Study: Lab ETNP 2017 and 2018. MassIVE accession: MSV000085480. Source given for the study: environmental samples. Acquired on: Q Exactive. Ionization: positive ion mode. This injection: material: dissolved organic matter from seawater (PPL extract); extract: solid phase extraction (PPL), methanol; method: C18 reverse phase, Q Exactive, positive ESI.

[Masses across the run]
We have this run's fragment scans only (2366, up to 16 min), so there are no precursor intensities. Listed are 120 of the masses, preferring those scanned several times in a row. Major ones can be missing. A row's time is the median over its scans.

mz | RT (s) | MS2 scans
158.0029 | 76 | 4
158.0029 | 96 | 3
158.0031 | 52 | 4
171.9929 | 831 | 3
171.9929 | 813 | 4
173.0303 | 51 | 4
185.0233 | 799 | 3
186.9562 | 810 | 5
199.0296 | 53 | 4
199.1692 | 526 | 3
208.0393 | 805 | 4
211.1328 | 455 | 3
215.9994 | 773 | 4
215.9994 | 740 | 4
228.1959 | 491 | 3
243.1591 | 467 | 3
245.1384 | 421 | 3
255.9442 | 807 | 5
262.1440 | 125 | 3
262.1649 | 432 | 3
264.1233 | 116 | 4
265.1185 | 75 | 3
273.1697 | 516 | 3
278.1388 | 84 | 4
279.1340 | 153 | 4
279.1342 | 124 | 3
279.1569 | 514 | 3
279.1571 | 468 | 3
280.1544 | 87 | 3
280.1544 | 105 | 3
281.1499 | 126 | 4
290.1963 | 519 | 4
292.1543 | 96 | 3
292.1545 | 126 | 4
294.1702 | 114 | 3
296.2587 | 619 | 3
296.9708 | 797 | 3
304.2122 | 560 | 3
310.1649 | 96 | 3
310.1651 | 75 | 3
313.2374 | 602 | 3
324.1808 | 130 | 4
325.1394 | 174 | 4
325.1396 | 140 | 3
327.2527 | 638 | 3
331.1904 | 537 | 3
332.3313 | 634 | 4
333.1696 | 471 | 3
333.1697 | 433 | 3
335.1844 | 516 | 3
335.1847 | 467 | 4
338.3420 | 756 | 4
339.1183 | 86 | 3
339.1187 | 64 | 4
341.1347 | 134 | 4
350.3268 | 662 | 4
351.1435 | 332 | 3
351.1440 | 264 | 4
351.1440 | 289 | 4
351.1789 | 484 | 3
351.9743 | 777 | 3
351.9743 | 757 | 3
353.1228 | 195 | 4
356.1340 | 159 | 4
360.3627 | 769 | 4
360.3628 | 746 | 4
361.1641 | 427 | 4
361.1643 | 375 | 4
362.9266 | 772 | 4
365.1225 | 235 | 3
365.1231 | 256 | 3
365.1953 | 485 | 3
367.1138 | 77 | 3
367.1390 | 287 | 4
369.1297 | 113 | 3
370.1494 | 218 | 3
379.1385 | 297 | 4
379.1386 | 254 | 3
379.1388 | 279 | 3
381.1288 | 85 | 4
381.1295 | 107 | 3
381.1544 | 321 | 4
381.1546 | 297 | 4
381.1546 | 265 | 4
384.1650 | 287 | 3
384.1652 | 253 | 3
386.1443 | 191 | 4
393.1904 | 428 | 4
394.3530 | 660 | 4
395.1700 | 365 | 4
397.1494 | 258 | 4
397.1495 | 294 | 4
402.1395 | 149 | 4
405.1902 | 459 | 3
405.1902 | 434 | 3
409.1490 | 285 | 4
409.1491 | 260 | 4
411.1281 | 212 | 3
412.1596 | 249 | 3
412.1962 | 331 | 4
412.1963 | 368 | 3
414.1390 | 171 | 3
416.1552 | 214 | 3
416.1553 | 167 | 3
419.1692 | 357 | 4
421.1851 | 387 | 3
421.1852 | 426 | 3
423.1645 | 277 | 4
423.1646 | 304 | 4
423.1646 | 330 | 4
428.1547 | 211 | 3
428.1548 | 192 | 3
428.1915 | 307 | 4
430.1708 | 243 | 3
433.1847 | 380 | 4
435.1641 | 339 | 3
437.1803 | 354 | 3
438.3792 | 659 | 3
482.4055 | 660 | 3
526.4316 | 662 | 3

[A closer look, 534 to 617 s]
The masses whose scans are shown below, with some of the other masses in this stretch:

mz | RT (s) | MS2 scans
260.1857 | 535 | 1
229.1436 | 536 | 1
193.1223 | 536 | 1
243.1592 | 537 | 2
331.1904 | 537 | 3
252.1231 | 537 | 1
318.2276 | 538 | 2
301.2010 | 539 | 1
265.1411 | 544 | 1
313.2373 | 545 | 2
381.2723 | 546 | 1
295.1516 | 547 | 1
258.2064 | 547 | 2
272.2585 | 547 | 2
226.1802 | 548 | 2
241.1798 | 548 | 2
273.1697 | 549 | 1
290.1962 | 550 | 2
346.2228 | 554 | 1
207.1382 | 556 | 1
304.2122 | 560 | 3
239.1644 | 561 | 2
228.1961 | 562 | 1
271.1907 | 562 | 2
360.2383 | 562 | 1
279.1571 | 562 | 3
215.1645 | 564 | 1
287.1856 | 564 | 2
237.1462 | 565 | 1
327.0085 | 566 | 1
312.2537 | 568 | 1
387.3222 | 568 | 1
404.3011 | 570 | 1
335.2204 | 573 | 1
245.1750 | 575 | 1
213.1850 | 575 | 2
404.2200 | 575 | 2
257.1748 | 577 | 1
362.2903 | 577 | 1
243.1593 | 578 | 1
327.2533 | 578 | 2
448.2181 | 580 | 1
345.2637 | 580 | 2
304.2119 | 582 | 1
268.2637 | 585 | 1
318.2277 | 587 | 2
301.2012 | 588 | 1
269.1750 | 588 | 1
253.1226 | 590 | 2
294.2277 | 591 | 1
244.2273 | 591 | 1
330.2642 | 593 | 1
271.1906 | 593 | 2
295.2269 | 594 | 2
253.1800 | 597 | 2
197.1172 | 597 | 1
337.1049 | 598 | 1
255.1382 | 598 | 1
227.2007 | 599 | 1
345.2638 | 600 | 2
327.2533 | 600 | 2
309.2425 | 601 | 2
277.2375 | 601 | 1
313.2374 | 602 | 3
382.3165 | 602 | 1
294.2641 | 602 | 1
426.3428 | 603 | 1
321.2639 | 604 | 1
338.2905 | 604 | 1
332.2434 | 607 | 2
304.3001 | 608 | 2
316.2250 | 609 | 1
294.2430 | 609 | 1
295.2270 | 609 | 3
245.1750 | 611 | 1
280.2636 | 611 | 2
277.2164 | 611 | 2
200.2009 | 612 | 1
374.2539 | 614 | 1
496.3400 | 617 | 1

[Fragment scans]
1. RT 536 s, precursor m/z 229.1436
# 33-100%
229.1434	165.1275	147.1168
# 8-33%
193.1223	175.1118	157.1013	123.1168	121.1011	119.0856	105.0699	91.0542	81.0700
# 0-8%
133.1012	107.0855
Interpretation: Level 3: C12H20O4 | [M+H]+ | FA 12:2;O2 or isomer. Belongs to fatty acid.

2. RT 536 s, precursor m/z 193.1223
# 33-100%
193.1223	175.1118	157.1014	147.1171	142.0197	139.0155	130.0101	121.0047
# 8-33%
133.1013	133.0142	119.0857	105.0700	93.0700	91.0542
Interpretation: Appears at about the same time as scan 1, and the two masses fit one molecule, C12H20O4, as [M+H]+ there and [M+H-2H2O]+ here. So this ion is probably C12H17O2+.

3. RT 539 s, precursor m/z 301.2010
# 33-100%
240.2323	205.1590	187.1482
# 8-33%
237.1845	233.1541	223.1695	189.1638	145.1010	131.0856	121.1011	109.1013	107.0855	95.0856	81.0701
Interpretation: Fragments: 237.1845 C15H25O2+, 205.1590 C14H21O+, 187.1482 C14H19+, 121.1011 C9H13+, 95.0856 C7H11+, 81.0701 C6H9+. Likely formula C16H28O5 ([M+H]+, ion C16H29O5+). (p = 0.95)

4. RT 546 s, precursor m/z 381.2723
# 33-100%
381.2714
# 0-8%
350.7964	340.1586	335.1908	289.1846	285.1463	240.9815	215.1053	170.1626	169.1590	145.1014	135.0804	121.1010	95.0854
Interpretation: Ion formula C19H38N2NaO4+; adduct and structure open. This ion alone may not settle the call.

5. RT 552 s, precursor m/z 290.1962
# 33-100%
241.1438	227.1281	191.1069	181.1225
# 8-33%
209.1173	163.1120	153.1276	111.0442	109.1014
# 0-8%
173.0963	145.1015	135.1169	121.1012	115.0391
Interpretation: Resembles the [M+NH4]+ spectrum of 4-Oxododecanedioic acid (O=C(O)CCCCCCCC(=O)CCC(=O)O, m/z 262.1649); the precursor differs by +C2H4. 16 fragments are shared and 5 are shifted. So [M+NH4]+ of C14H24O5. The formula is firmer than the structure.

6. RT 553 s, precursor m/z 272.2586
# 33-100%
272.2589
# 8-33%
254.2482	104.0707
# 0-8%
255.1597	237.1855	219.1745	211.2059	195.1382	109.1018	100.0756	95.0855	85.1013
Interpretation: Likely formula C16H33NO2 ([M+H]+, ion C16H34NO2+). (p = 0.76)

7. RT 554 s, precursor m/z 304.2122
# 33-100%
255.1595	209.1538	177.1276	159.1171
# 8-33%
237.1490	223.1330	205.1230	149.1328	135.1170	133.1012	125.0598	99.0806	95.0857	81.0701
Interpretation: Likely formula C15H26O5 ([M+NH4]+, ion C15H30NO5+). (p = 0.99)

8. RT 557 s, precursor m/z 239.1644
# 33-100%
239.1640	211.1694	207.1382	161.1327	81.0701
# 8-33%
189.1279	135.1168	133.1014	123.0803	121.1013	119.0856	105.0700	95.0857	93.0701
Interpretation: Peaks explained: 211.1694 C13H23O2+, 207.1382 C13H19O2+, 161.1327 C12H17+. Ion formula C14H23O3+; adduct and structure open. (p = 1.00)

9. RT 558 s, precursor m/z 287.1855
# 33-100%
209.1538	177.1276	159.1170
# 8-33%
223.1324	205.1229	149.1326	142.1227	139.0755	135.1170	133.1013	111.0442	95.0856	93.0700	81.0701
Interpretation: Elutes with scan 7, and the two masses fit one molecule, C15H26O5, as [M+NH4]+ there and [M+H]+ here. That would make the ion C15H27O5+.

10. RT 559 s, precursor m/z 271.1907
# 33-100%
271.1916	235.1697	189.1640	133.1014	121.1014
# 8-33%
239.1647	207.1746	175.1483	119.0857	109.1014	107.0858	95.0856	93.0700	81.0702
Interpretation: Assigned product ions: 235.1697 C15H23O2+, 189.1640 C14H21+, 133.1014 C10H13+, 121.1014 C9H13+. Ion formula C15H27O4+; adduct and structure open. (p = 1.00) Likely class: Fatty Acyls.

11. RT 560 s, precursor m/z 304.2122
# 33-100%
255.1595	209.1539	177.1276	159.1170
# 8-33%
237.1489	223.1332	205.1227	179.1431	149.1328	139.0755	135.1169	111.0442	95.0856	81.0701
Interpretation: Likely formula C15H26O5 ([M+NH4]+, ion C15H30NO5+). (p = 0.99)

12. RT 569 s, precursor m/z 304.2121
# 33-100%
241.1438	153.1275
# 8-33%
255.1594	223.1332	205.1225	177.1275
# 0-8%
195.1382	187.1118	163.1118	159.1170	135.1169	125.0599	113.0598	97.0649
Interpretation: Likely formula C15H26O5 ([M+NH4]+, ion C15H30NO5+). (p = 0.98)

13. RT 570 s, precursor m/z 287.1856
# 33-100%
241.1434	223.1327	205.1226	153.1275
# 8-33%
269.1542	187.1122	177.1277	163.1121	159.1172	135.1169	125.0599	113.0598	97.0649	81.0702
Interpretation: This mass peaks at the same time as that of scan 7, and together they fit one molecule, C15H26O5, as [M+NH4]+ there and [M+H]+ here. The ion is then C15H27O5+.

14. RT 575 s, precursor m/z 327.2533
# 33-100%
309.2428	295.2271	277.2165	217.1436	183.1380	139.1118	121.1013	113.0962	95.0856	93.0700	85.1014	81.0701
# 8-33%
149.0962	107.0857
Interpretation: Fragments: 277.2165 C18H29O2+, 139.1118 C9H15O+, 121.1013 C9H13+, 113.0962 C7H13O+. Likely formula C19H34O4 ([M+H]+, ion C19H35O4+). (p = 0.95) Likely class: Fatty Acyls.

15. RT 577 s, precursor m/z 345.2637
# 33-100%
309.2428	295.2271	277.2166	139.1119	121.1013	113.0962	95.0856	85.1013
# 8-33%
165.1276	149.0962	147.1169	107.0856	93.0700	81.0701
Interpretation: A weak lead: FA 18:1;O3 methyl ester, C19H36O5, [M+H]+. (p = 0.54)

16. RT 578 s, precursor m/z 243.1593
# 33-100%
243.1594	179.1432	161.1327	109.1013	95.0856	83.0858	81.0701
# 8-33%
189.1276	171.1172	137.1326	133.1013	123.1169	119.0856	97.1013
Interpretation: Ion formula C13H23O4+; adduct and structure open. (p = 1.00)

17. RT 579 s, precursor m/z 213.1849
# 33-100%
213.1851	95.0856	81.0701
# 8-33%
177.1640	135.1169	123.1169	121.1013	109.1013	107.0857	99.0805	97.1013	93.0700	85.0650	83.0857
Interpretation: Likely formula C13H24O2 ([M+H]+, ion C13H25O2+). (p = 0.89)

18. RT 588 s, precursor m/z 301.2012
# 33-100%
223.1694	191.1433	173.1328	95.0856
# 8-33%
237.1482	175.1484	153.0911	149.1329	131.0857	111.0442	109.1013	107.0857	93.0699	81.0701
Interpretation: Fragments: 223.1694 C14H23O2+, 191.1433 C13H19O+, 173.1328 C13H17+, 111.0442 C6H7O2+, 95.0856 C7H11+, 81.0701 C6H9+. Likely formula C16H28O5 ([M+H]+, ion C16H29O5+). (p = 0.94)

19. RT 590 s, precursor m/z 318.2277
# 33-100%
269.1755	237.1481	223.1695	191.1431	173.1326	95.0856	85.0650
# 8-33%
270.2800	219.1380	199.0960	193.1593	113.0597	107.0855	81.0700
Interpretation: Comes out with scan 18, and the two masses fit one molecule, C16H28O5, as [M+H]+ there and [M+NH4]+ here. That would make the ion C16H32NO5+.

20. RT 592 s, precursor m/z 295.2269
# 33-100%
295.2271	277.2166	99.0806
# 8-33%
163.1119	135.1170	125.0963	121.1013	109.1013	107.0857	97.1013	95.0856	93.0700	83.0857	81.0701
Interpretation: Ion formula C18H31O3+; adduct and structure open. (p = 0.99)

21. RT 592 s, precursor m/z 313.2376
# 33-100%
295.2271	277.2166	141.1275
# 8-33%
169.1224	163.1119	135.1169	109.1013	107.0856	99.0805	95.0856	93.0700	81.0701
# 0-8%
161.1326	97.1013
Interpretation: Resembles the [M+H]+ spectrum of FA 18:2;O (m/z 297.2424); the precursor differs by +O. (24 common, 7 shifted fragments) Formula C18H32O4, [M+H]+. Most simply an extra oxygen (hydroxylated or oxidized form), position undetermined. The link is tentative.

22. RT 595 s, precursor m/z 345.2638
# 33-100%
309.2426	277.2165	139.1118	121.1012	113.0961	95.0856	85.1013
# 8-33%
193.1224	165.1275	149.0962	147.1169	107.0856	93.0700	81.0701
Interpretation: A weak lead: FA 18:1;O3 methyl ester, C19H36O5, [M+H]+. (p = 0.54)

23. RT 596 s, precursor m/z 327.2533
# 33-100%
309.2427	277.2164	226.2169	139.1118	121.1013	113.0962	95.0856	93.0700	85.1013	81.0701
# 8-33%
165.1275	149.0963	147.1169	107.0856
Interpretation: Appears at about the same time as scan 22, and the two masses fit one molecule, C19H36O5, as [M+H]+ there and [M+H-H2O]+ here. That would make the ion C19H35O4+.

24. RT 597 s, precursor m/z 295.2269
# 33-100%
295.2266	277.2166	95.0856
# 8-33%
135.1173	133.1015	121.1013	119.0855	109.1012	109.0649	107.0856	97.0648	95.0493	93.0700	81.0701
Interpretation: Ion formula C18H31O3+; adduct and structure open. (p = 1.00)

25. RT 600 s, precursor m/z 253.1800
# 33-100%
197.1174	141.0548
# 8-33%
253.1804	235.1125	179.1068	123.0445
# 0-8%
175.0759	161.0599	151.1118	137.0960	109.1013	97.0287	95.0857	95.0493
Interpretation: Assigned ions: 197.1174 C11H17O3+, 179.1068 C11H15O2+, 141.0548 C7H9O3+, 137.0960 C9H13O+, 123.0445 C7H7O2+, 97.0287 C5H5O2+. Ion formula C15H25O3+; adduct and structure open. (p = 1.00)

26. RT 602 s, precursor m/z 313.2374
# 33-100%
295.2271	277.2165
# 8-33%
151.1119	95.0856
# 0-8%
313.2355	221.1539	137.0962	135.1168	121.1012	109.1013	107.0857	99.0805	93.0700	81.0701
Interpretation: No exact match. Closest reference: FA 18:2;O ([M+H]+ 297.2424), shifted by +15.9949 (+O). 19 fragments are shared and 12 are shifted. So [M+H]+ of C18H32O4. Probably an extra oxygen (hydroxylated or oxidized form); the site is not known. The formula is firmer than the structure.

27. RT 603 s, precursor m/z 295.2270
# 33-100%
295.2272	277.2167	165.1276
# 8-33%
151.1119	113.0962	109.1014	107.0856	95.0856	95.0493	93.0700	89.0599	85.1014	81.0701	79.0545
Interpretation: Ion formula C18H31O3+; adduct and structure open. (p = 1.00)

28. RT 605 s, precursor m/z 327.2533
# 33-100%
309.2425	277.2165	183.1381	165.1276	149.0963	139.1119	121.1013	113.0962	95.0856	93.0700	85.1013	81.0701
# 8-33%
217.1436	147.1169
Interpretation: Appears at about the same time as scan 22, and together they fit one molecule, C19H36O5, as [M+H]+ there and [M+H-H2O]+ here. That would make the ion C19H35O4+.

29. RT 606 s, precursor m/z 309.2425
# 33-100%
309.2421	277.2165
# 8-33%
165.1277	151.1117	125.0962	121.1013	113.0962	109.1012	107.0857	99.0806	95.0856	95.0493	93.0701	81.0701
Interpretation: Appears at about the same time as scan 22, and together they fit one molecule, C19H36O5, as [M+H]+ there and [M+H-2H2O]+ here. The ion is then C19H33O3+.

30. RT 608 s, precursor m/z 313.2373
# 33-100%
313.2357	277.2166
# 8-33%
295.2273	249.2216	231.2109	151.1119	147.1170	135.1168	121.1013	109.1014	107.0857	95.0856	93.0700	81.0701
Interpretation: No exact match. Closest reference: FA 18:2;O3 ([M+H-H2O]+ 311.2217), shifted by +2.0157 (+H2). 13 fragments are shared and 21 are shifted. Ion formula C18H33O4+. Probably two more hydrogens (a reduced form); the site is not known. Treat the relationship as a lead only.

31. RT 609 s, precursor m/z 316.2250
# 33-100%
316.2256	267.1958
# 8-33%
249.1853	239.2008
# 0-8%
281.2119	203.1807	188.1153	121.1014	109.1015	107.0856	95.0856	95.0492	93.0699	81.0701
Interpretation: Ion formula C18H31NNaO2+; adduct and structure open. This ion alone may not settle the call. (p = 0.95)

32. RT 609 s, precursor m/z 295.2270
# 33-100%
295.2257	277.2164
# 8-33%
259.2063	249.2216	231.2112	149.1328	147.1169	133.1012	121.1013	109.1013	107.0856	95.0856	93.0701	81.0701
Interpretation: Fragments: 277.2164 C18H29O2+, 249.2216 C17H29O+, 121.1013 C9H13+, 107.0856 C8H11+, 95.0856 C7H11+, 81.0701 C6H9+. Ion formula C18H31O3+; adduct and structure open. (p = 1.00)

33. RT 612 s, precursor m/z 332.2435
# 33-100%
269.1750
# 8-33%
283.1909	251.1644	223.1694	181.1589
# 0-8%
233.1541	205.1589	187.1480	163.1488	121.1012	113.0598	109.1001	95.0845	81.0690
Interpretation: Likely formula C17H30O5 ([M+NH4]+, ion C17H34NO5+). (p = 0.95)

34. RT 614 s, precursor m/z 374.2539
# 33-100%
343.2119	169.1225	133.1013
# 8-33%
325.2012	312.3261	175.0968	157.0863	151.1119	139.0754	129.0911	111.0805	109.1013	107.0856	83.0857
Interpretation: Likely formula C19H32O6 ([M+NH4]+, ion C19H36NO6+). (p = 0.91)

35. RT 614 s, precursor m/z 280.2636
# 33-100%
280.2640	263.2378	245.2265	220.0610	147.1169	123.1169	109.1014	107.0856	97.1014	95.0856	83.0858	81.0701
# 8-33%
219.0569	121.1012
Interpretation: Fragments: 245.2265 C18H29+, 109.1014 C8H13+, 95.0856 C7H11+, 81.0701 C6H9+. Ion formula C18H34NO+; adduct and structure open. (p = 0.99)

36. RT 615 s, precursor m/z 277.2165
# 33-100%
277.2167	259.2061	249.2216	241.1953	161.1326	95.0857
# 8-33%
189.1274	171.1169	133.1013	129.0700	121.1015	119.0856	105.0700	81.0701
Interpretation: Ion formula C18H29O2+; adduct and structure open. (p = 1.00)

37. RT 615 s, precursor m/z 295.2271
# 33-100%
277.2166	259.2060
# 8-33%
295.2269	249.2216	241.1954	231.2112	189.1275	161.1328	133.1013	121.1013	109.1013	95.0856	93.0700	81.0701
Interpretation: Fragments: 277.2166 C18H29O2+, 259.2060 C18H27O+. Ion formula C18H31O3+; adduct and structure open. (p = 1.00)

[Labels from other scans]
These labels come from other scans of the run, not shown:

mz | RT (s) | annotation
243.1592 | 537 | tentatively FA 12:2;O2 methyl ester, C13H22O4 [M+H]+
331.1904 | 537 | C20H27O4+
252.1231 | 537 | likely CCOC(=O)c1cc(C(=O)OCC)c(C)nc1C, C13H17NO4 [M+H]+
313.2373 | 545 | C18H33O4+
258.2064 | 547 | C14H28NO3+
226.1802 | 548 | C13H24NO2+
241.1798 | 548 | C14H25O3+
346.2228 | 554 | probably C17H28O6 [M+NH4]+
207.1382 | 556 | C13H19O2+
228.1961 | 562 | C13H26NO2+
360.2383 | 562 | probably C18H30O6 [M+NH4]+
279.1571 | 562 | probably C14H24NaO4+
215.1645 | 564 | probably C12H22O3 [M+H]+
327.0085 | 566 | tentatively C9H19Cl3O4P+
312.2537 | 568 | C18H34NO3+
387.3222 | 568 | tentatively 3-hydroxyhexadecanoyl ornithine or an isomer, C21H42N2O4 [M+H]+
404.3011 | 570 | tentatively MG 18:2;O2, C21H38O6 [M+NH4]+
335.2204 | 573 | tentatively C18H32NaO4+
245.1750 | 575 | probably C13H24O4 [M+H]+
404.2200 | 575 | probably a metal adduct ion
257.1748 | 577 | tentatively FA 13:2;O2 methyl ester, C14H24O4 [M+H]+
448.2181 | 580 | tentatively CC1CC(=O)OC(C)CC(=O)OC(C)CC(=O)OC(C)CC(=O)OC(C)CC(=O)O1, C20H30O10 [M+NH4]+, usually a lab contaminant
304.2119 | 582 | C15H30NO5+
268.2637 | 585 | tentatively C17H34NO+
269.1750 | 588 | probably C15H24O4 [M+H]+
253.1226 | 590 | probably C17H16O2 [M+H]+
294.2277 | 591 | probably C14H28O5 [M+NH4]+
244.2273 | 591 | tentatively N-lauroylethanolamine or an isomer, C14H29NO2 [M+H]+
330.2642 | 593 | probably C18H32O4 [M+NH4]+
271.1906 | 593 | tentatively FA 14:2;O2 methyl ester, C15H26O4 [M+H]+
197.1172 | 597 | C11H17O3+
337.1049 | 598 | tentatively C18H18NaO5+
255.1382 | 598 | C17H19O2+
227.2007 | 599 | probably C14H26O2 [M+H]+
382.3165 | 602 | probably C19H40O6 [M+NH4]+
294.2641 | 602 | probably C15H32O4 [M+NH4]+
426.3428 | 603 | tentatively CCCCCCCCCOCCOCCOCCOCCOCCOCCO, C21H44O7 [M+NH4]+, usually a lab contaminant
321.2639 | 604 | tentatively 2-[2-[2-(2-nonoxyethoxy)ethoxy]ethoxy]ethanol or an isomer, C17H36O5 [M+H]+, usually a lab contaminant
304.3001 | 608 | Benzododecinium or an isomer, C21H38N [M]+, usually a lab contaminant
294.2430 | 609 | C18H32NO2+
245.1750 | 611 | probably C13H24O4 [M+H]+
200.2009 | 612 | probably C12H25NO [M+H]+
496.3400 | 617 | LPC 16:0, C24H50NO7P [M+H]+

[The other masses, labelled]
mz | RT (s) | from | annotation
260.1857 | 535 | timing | probably [M+NH4]+ of the molecule that gives 243.1592 (tentatively FA 12:2;O2 methyl ester)
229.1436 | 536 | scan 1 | tentatively FA 12:2;O2 or an isomer, C12H20O4 [M+H]+
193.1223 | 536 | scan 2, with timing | probably [M+H-2H2O]+ of the molecule that gives 229.1436 (tentatively FA 12:2;O2 or an isomer)
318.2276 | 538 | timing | probably [M+NH4]+ of the molecule that gives 301.2010 (C16H28O5)
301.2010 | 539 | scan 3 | probably C16H28O5 [M+H]+
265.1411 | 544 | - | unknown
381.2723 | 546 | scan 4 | probably C19H38N2NaO4+
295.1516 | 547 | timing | probably [M+Na]+ of the molecule that gives 290.1962 (C14H24O5)
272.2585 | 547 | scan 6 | probably C16H33NO2 [M+H]+
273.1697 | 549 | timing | probably [M+H]+ of the molecule that gives 290.1962 (C14H24O5)
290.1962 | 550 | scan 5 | probably C14H24O5 [M+NH4]+
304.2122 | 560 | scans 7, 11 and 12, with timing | probably [M+NH4]+ of the molecule that gives 287.1856 (C15H26O5)
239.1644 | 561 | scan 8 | C14H23O3+
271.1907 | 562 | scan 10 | C15H27O4+
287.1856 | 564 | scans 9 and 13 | probably C15H26O5 [M+H]+
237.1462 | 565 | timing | probably [M+Na]+ of the molecule that gives 215.1645 (C12H22O3)
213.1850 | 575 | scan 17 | probably C13H24O2 [M+H]+
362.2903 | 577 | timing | probably [M+NH4]+ of the molecule that gives 345.2637 (tentatively FA 18:1;O3 methyl ester)
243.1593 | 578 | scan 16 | C13H23O4+
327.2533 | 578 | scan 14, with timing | probably [M+H-H2O]+ of the molecule that gives 345.2637 (tentatively FA 18:1;O3 methyl ester)
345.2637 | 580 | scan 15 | tentatively FA 18:1;O3 methyl ester, C19H36O5 [M+H]+
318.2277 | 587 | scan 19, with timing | probably [M+NH4]+ of the molecule that gives 301.2012 (C16H28O5)
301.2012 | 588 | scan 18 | probably C16H28O5 [M+H]+
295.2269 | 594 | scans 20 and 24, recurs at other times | C18H31O3+ (perhaps background, or a peak's tail)
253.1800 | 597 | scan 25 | C15H25O3+
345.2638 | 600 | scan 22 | tentatively FA 18:1;O3 methyl ester, C19H36O5 [M+H]+
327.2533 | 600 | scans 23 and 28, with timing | probably [M+H-H2O]+ of the molecule that gives 345.2638 (tentatively FA 18:1;O3 methyl ester)
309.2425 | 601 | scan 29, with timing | probably [M+H-2H2O]+ of the molecule that gives 345.2638 (tentatively FA 18:1;O3 methyl ester)
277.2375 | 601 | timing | probably [M+H]+ of the molecule that gives 294.2641 (C15H32O4)
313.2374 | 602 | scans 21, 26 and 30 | probably C18H32O4 [M+H]+
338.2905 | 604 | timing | probably [M+NH4]+ of the molecule that gives 321.2639 (C17H36O5), usually a lab contaminant
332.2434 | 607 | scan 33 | probably C17H30O5 [M+NH4]+
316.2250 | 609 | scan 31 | probably C18H31NNaO2+
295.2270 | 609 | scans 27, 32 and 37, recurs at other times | C18H31O3+ (perhaps background, or a peak's tail)
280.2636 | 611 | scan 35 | C18H34NO+
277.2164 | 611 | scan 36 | C18H29O2+
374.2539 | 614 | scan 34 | probably C19H32O6 [M+NH4]+

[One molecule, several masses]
- At 536 s, 2 masses probably come from one molecule, tentatively FA 12:2;O2 or an isomer (C12H20O4): 229.1436 [M+H]+ and 193.1223 [M+H-2H2O]+.
- At 537 s, 2 masses probably come from one molecule, tentatively FA 12:2;O2 methyl ester (C13H22O4): 243.1592 [M+H]+ and 260.1857 [M+NH4]+.
- At 539 s, 2 masses probably come from one molecule, C16H28O5: 301.2010 [M+H]+ and 318.2276 [M+NH4]+.
- At 550 s, 3 masses probably come from one molecule, C14H24O5: 290.1962 [M+NH4]+, 273.1697 [M+H]+ and 295.1516 [M+Na]+.
- At 564 s, 2 masses probably come from one molecule, C12H22O3: 215.1645 [M+H]+ and 237.1462 [M+Na]+.
- At 564 s, 2 masses probably come from one molecule, C15H26O5: 287.1856 [M+H]+ and 304.2122 [M+NH4]+.
- At 580 s, 3 masses probably come from one molecule, tentatively FA 18:1;O3 methyl ester (C19H36O5): 345.2637 [M+H]+, 362.2903 [M+NH4]+ and 327.2533 [M+H-H2O]+.
- At 588 s, 2 masses probably come from one molecule, C16H28O5: 301.2012 [M+H]+ and 318.2277 [M+NH4]+.
- At 600 s, 3 masses probably come from one molecule, tentatively FA 18:1;O3 methyl ester (C19H36O5): 345.2638 [M+H]+, 327.2533 [M+H-H2O]+ and 309.2425 [M+H-2H2O]+.
- At 602 s, 2 masses probably come from one molecule, C15H32O4: 294.2641 [M+NH4]+ and 277.2375 [M+H]+.
- At 604 s, 2 masses probably come from one molecule, tentatively 2-[2-[2-(2-nonoxyethoxy)ethoxy]ethoxy]ethanol or an isomer (C17H36O5), usually a lab contaminant: 321.2639 [M+H]+ and 338.2905 [M+NH4]+.